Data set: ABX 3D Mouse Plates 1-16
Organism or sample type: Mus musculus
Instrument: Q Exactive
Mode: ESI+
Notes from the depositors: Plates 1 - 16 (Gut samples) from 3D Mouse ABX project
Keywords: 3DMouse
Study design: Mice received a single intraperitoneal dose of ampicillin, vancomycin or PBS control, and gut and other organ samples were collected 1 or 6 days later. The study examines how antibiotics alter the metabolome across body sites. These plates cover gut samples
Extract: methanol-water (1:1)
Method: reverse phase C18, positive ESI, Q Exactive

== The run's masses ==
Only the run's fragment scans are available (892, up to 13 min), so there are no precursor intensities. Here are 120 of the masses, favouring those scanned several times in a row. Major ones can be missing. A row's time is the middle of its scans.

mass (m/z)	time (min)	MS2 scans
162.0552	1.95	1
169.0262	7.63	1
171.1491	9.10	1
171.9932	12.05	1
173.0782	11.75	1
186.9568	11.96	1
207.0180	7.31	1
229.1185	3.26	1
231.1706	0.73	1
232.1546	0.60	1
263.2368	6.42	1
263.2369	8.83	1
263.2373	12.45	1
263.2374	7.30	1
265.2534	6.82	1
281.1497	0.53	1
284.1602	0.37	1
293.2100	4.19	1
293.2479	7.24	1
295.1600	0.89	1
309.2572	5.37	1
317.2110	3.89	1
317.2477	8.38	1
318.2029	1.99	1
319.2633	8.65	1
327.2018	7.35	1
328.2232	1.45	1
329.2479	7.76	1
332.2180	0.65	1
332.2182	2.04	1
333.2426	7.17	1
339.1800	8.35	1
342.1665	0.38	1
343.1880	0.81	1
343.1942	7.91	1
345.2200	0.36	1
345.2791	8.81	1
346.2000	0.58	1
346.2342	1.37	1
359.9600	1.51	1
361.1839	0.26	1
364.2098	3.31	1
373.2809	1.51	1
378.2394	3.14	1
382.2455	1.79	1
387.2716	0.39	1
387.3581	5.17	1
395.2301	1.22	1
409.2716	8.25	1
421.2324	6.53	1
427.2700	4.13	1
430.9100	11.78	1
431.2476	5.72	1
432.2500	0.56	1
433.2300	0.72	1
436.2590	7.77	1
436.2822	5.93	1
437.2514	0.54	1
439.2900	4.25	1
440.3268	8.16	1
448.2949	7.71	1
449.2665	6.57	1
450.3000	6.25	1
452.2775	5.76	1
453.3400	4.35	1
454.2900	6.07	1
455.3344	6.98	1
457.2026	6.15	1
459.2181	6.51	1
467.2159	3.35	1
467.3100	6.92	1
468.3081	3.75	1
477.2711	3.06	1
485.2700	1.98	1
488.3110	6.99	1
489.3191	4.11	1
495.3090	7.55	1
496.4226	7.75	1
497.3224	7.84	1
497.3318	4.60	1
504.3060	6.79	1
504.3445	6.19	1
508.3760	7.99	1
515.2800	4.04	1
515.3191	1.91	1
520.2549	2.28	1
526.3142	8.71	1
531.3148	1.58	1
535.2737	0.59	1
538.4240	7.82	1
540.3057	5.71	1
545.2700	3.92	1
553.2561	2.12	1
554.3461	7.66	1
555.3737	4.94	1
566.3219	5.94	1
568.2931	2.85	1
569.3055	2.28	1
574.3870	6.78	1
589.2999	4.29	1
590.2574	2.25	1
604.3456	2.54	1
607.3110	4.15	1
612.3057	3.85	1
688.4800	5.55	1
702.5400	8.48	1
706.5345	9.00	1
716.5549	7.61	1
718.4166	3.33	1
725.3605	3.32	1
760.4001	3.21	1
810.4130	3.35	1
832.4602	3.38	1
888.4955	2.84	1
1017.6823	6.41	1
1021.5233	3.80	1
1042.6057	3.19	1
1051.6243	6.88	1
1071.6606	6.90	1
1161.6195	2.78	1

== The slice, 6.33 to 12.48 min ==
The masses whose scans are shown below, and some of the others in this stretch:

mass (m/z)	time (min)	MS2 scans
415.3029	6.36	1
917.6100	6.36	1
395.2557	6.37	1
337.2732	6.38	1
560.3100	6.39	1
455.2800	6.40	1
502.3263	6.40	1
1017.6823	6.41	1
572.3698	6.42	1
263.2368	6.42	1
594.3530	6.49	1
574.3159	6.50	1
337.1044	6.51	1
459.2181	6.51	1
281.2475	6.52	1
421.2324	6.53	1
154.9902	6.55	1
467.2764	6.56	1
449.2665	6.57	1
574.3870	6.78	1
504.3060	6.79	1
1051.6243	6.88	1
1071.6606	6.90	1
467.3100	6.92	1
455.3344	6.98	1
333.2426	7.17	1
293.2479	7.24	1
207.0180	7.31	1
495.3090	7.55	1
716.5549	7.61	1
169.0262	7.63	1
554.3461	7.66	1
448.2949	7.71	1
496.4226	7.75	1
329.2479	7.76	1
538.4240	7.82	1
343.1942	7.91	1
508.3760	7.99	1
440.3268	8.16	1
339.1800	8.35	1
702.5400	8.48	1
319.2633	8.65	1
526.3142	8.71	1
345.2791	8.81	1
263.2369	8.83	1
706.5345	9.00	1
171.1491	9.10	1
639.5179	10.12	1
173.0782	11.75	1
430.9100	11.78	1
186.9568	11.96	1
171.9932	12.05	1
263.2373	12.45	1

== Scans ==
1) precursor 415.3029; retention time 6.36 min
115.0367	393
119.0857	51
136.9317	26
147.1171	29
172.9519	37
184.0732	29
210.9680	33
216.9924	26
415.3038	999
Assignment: By mass alone: 147.1171 C11H15+, 119.0857 C9H11+.

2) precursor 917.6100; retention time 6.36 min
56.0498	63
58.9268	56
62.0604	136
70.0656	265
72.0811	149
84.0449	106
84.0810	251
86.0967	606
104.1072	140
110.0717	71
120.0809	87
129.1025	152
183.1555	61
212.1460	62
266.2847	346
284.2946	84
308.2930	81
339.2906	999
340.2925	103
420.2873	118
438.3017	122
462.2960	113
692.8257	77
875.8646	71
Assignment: By mass alone: 129.1025 C6H13N2O+, 120.0809 C8H10N+, 110.0717 C5H8N3+, 104.1072 C5H14NO+, 86.0967 C5H12N+, 84.0810 C5H10N+, 84.0449 C4H6NO+, 72.0811 C4H10N+, 70.0656 C4H8N+, 62.0604 C2H8NO+, 56.0498 C3H6N+. Commonly read as 86.0967 (leucine or isoleucine immonium), 84.0810 (lysine or pipecolate immonium), 70.0656 (proline immonium), though other structures fit.

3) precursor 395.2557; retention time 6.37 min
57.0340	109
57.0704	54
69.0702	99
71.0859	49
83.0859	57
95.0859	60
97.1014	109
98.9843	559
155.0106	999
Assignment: Tentatively the lipid LPA O-16:1 (C19H39O6P, [M+H]+). (p = 0.55).
Assigned peaks:
  57.0340 = C3H5O+
  57.0704 = C4H9+
  69.0702 = C5H9+
  71.0859 = C5H11+
  83.0859 = C6H11+
  95.0859 = C7H11+
  97.1014 = C7H13+
  98.9843 = H4O4P+
  155.0106 = C3H8O5P+

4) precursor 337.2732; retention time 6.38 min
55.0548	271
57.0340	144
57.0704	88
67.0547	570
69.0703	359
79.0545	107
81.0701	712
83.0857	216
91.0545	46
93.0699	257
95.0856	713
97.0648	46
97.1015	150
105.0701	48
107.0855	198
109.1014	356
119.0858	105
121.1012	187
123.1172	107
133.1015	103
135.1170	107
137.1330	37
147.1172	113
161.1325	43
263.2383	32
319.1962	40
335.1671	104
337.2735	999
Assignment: Likely the lipid MG 18:2 (C21H38O4, [M+H-H2O]+). (p = 0.70).
Assigned peaks:
  55.0548 = C4H7+
  57.0340 = C3H5O+
  57.0704 = C4H9+
  67.0547 = C5H7+
  69.0703 = C5H9+
  79.0545 = C6H7+
  81.0701 = C6H9+
  83.0857 = C6H11+
  91.0545 = C7H7+
  93.0699 = C7H9+
  95.0856 = C7H11+
  97.0648 = C6H9O+
  97.1015 = C7H13+
  105.0701 = C8H9+
  107.0855 = C8H11+
  109.1014 = C8H13+
  119.0858 = C9H11+
  121.1012 = C9H13+
  123.1172 = C9H15+
  133.1015 = C10H13+
  135.1170 = C10H15+
  137.1330 = C10H17+
  147.1172 = C11H15+
  161.1325 = C12H17+
  263.2383 = C18H31O+ (C3H6O2 lost)
  337.2735 = C21H37O3+ (precursor)

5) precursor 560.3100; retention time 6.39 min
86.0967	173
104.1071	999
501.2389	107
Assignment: Likely the lipid LPC 18:1 (C26H52NO7P, [M+K]+). (p = 0.89).
Assigned peaks:
  86.0967 = C5H12N+
  104.1071 = C5H14NO+
  501.2389 = C23H43KO7P+ (C3H9N lost)

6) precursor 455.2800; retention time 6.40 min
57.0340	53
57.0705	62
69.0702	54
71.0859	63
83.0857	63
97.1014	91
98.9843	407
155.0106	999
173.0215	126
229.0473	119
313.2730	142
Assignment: By mass alone: 97.1014 C7H13+, 83.0857 C6H11+, 71.0859 C5H11+, 69.0702 C5H9+, 57.0705 C4H9+, 57.0340 C3H5O+.

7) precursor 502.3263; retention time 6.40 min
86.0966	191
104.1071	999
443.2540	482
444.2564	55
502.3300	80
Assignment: Ion C24H50NNaO6P+, likely [M+Na]+ of C24H50NO6P; structure open. (p = 1.00).
Assigned peaks:
  86.0966 = C5H12N+
  104.1071 = C5H14NO+
  443.2540 = C21H41NaO6P+ (C3H9N lost)
  502.3300 = C24H50NNaO6P+ (precursor)

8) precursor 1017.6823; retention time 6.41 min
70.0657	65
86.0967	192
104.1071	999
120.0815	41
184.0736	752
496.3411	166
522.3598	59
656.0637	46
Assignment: By mass alone: 104.1071 C5H14NO+, 86.0967 C5H12N+, 70.0657 C4H8N+. Commonly read as 104.1071 (choline), though other structures fit.

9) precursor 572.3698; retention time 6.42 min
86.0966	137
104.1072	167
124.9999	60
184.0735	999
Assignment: LPC 22:4, C30H54NO7P, [M+H]+; lysophosphatidylcholine by its class-specific fragments.
Assigned peaks:
  86.0966 = C5H12N+
  104.1072 = C5H14NO+
  124.9999 = C2H6O4P+
  184.0735 = C5H15NO4P+

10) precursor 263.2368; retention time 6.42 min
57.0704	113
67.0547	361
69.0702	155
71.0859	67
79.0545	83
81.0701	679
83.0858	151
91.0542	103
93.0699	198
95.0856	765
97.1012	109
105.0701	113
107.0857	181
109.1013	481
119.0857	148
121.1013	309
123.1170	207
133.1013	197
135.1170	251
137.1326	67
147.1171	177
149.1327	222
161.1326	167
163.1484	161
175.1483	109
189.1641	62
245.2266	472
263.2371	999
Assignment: The ion is C18H31O+. (p = 1.00).
Assigned peaks:
  57.0704 = C4H9+
  67.0547 = C5H7+
  69.0702 = C5H9+
  71.0859 = C5H11+
  79.0545 = C6H7+
  81.0701 = C6H9+
  83.0858 = C6H11+
  91.0542 = C7H7+
  93.0699 = C7H9+
  95.0856 = C7H11+
  97.1012 = C7H13+
  105.0701 = C8H9+
  107.0857 = C8H11+
  109.1013 = C8H13+
  119.0857 = C9H11+
  121.1013 = C9H13+
  123.1170 = C9H15+
  133.1013 = C10H13+
  135.1170 = C10H15+
  137.1326 = C10H17+
  147.1171 = C11H15+
  149.1327 = C11H17+
  161.1326 = C12H17+
  163.1484 = C12H19+
  175.1483 = C13H19+ (C5H12O lost)
  189.1641 = C14H21+ (C4H10O lost)
  245.2266 = C18H29+ (H2O lost)
  263.2371 = C18H31O+ (precursor)

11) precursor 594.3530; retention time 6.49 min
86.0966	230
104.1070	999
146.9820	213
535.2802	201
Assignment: Comes out with scan 9, and the two masses fit one molecule, C30H54NO7P, as [M+H]+ there and [M+Na]+ here. Tentatively the lipid LPC 22:4 (C30H54NO7P, [M+Na]+). (p = 0.62).
Assigned peaks:
  86.0966 = C5H12N+
  104.1070 = C5H14NO+
  146.9820 = C2H5NaO4P+
  535.2802 = C27H45NaO7P+ (C3H9N lost)

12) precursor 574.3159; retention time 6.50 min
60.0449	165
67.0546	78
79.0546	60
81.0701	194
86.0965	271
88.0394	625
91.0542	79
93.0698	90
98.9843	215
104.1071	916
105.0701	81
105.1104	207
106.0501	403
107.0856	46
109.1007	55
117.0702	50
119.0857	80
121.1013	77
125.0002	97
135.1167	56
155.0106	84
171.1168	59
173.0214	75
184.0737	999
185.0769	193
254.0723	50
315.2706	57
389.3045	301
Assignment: Likely the lipid LPS 22:4 (C28H48NO9P, [M+H]+). (p = 0.72).
Assigned peaks:
  60.0449 = C2H6NO+
  67.0546 = C5H7+
  79.0546 = C6H7+
  81.0701 = C6H9+
  86.0965 = C5H12N+
  88.0394 = C3H6NO2+
  91.0542 = C7H7+
  93.0698 = C7H9+
  98.9843 = H4O4P+
  104.1071 = C5H14NO+
  105.0701 = C8H9+
  106.0501 = C3H8NO3+
  107.0856 = C8H11+
  109.1007 = C8H13+
  117.0702 = C9H9+
  119.0857 = C9H11+
  121.1013 = C9H13+
  125.0002 = C2H6O4P+
  135.1167 = C10H15+
  155.0106 = C3H8O5P+
  171.1168 = C13H15+
  173.0214 = C3H10O6P+
  184.0737 = C5H15NO4P+
  389.3045 = C25H41O3+

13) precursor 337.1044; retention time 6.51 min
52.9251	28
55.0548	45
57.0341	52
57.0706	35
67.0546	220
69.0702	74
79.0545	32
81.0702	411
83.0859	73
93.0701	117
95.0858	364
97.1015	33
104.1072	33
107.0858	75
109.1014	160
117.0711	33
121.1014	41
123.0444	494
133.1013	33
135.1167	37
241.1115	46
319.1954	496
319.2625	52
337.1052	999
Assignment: Ion C18H18NaO5+, likely [M+Na]+ of C18H18O5; structure open. (p = 0.80).
Assigned peaks:
  55.0548 = C4H7+
  57.0341 = C3H5O+
  57.0706 = C4H9+
  67.0546 = C5H7+
  69.0702 = C5H9+
  79.0545 = C6H7+
  81.0702 = C6H9+
  83.0859 = C6H11+
  93.0701 = C7H9+
  95.0858 = C7H11+
  97.1015 = C7H13+
  107.0858 = C8H11+
  109.1014 = C8H13+
  121.1014 = C9H13+
  123.0444 = C7H7O2+
  133.1013 = C10H13+
  135.1167 = C10H15+
  337.1052 = C18H18NaO5+ (precursor)

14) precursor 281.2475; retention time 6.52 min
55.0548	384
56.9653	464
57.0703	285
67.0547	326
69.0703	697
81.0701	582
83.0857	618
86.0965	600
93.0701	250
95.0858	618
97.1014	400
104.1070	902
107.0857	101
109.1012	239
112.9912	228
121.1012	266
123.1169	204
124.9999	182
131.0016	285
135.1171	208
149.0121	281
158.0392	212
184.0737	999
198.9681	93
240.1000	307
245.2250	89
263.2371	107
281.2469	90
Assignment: Mass differences fit H2O to 263.2371. By mass alone: 135.1171 C10H15+, 123.1169 C9H15+, 121.1012 C9H13+, 109.1012 C8H13+, 107.0857 C8H11+, 97.1014 C7H13+, 95.0858 C7H11+, 93.0701 C7H9+, 83.0857 C6H11+, 81.0701 C6H9+, 69.0703 C5H9+, 67.0547 C5H7+, 57.0703 C4H9+, 55.0548 C4H7+.

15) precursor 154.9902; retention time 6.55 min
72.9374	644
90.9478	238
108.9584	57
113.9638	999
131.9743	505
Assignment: Reads as inorganic or metal-containing ion. (p = 0.80)

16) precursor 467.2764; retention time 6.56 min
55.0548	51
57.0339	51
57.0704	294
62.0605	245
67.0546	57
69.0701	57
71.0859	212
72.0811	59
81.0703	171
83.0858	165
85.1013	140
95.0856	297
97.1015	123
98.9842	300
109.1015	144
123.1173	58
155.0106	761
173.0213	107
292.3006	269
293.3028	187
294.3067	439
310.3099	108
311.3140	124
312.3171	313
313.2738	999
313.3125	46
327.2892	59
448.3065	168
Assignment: Tentative composition C22H44O8P+. This scan alone may not settle the call. (p = 0.89).
Assigned peaks:
  55.0548 = C4H7+
  57.0339 = C3H5O+
  57.0704 = C4H9+
  67.0546 = C5H7+
  69.0701 = C5H9+
  71.0859 = C5H11+
  81.0703 = C6H9+
  83.0858 = C6H11+
  85.1013 = C6H13+
  95.0856 = C7H11+
  97.1015 = C7H13+
  98.9842 = H4O4P+
  109.1015 = C8H13+
  123.1173 = C9H15+
  155.0106 = C3H8O5P+
  173.0213 = C3H10O6P+
  313.2738 = C19H37O3+
  327.2892 = C20H39O3+

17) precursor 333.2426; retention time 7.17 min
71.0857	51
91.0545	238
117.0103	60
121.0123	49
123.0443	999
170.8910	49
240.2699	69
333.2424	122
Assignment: Tentative composition C21H33O3+. (p = 0.82).
Candidates for C21H32O3 [M+H]+, with the chance of each:
  CC1(C)CCCC2(C)C1CCC(C)(O)C2Cc1ccc(O)c(O)c1 (0.11)
  CC1(C)CCCC2(C)C1CCC(C)(O)C2Cc1cc(O)ccc1O (0.04)
  other (0.85)
Assigned peaks:
  71.0857 = C5H11+
  91.0545 = C7H7+
  123.0443 = C7H7O2+
  333.2424 = C21H33O3+ (precursor)

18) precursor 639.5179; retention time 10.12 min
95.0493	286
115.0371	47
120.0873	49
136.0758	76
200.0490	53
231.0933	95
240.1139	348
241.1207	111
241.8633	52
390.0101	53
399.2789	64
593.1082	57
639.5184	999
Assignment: By mass alone: 136.0758 C8H10NO+, 95.0493 C6H7O+. Commonly read as 136.0758 (tyrosine immonium), though other structures fit.

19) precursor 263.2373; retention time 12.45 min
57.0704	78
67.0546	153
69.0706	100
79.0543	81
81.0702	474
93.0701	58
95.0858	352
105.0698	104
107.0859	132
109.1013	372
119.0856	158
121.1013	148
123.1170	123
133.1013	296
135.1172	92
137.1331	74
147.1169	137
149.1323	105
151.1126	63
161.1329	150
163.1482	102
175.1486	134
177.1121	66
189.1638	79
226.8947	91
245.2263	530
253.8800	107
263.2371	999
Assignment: The ion is C18H31O+. (p = 1.00). Likely class: Fatty Acyls.
Assigned peaks:
  57.0704 = C4H9+
  67.0546 = C5H7+
  69.0706 = C5H9+
  79.0543 = C6H7+
  81.0702 = C6H9+
  93.0701 = C7H9+
  95.0858 = C7H11+
  105.0698 = C8H9+
  107.0859 = C8H11+
  109.1013 = C8H13+
  119.0856 = C9H11+
  121.1013 = C9H13+
  123.1170 = C9H15+
  133.1013 = C10H13+
  135.1172 = C10H15+
  137.1331 = C10H17+
  147.1169 = C11H15+
  149.1323 = C11H17+
  151.1126 = C10H15O+
  161.1329 = C12H17+
  163.1482 = C12H19+
  175.1486 = C13H19+ (C5H12O lost)
  189.1638 = C14H21+ (C4H10O lost)
  245.2263 = C18H29+ (H2O lost)
  263.2371 = C18H31O+ (precursor)

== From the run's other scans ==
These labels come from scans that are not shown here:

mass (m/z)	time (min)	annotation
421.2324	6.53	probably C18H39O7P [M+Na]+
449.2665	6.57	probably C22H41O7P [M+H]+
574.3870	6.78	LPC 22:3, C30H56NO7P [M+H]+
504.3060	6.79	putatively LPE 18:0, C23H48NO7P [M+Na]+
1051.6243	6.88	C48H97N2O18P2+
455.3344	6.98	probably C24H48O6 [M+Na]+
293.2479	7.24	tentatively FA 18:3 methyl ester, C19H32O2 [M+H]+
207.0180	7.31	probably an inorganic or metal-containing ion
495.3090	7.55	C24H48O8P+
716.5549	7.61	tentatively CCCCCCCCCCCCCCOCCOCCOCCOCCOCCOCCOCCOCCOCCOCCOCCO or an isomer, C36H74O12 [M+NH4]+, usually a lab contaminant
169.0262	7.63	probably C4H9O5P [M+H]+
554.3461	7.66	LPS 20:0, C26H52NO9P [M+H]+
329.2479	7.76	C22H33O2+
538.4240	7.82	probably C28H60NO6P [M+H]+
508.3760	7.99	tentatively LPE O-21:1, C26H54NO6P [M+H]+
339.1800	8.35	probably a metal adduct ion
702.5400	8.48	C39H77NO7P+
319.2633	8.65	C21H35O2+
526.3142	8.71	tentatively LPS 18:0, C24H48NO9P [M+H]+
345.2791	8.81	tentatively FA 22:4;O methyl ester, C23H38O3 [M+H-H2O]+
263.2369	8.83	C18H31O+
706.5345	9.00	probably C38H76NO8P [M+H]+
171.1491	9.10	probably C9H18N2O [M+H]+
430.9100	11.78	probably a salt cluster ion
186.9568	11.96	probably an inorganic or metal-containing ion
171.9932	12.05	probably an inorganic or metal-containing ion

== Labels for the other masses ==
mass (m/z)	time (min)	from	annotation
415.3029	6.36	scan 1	unassigned
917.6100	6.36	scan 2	unassigned
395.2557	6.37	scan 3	tentatively LPA O-16:1, C19H39O6P [M+H]+
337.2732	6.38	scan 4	likely MG 18:2, C21H38O4 [M+H-H2O]+
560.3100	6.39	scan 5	likely LPC 18:1, C26H52NO7P [M+K]+
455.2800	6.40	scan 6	unassigned
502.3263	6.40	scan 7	probably C24H50NO6P [M+Na]+
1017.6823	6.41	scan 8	unassigned
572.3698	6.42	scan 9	LPC 22:4, C30H54NO7P [M+H]+
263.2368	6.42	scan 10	C18H31O+
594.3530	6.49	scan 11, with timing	probably [M+Na]+ of the molecule that gives 572.3698 (LPC 22:4)
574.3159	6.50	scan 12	likely LPS 22:4, C28H48NO9P [M+H]+
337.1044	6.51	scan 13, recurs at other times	probably C18H18O5 [M+Na]+ (perhaps background, or a peak's tail)
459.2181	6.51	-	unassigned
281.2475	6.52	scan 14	unassigned
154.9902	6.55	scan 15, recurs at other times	probably an inorganic or metal-containing ion (perhaps background, or a peak's tail)
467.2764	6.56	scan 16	tentatively C22H44O8P+
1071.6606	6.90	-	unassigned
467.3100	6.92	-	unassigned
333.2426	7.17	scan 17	tentatively C21H33O3+
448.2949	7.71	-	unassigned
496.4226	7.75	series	probably a PEG-type polymer or detergent, one of a series 44.026 Da apart in neutral mass
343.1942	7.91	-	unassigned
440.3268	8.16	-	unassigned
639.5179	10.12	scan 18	unassigned
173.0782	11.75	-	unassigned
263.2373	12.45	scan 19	C18H31O+

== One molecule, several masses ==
- At 6.42 min, 2 masses probably come from one molecule, LPC 22:4 (C30H54NO7P): 572.3698 [M+H]+ and 594.3530 [M+Na]+.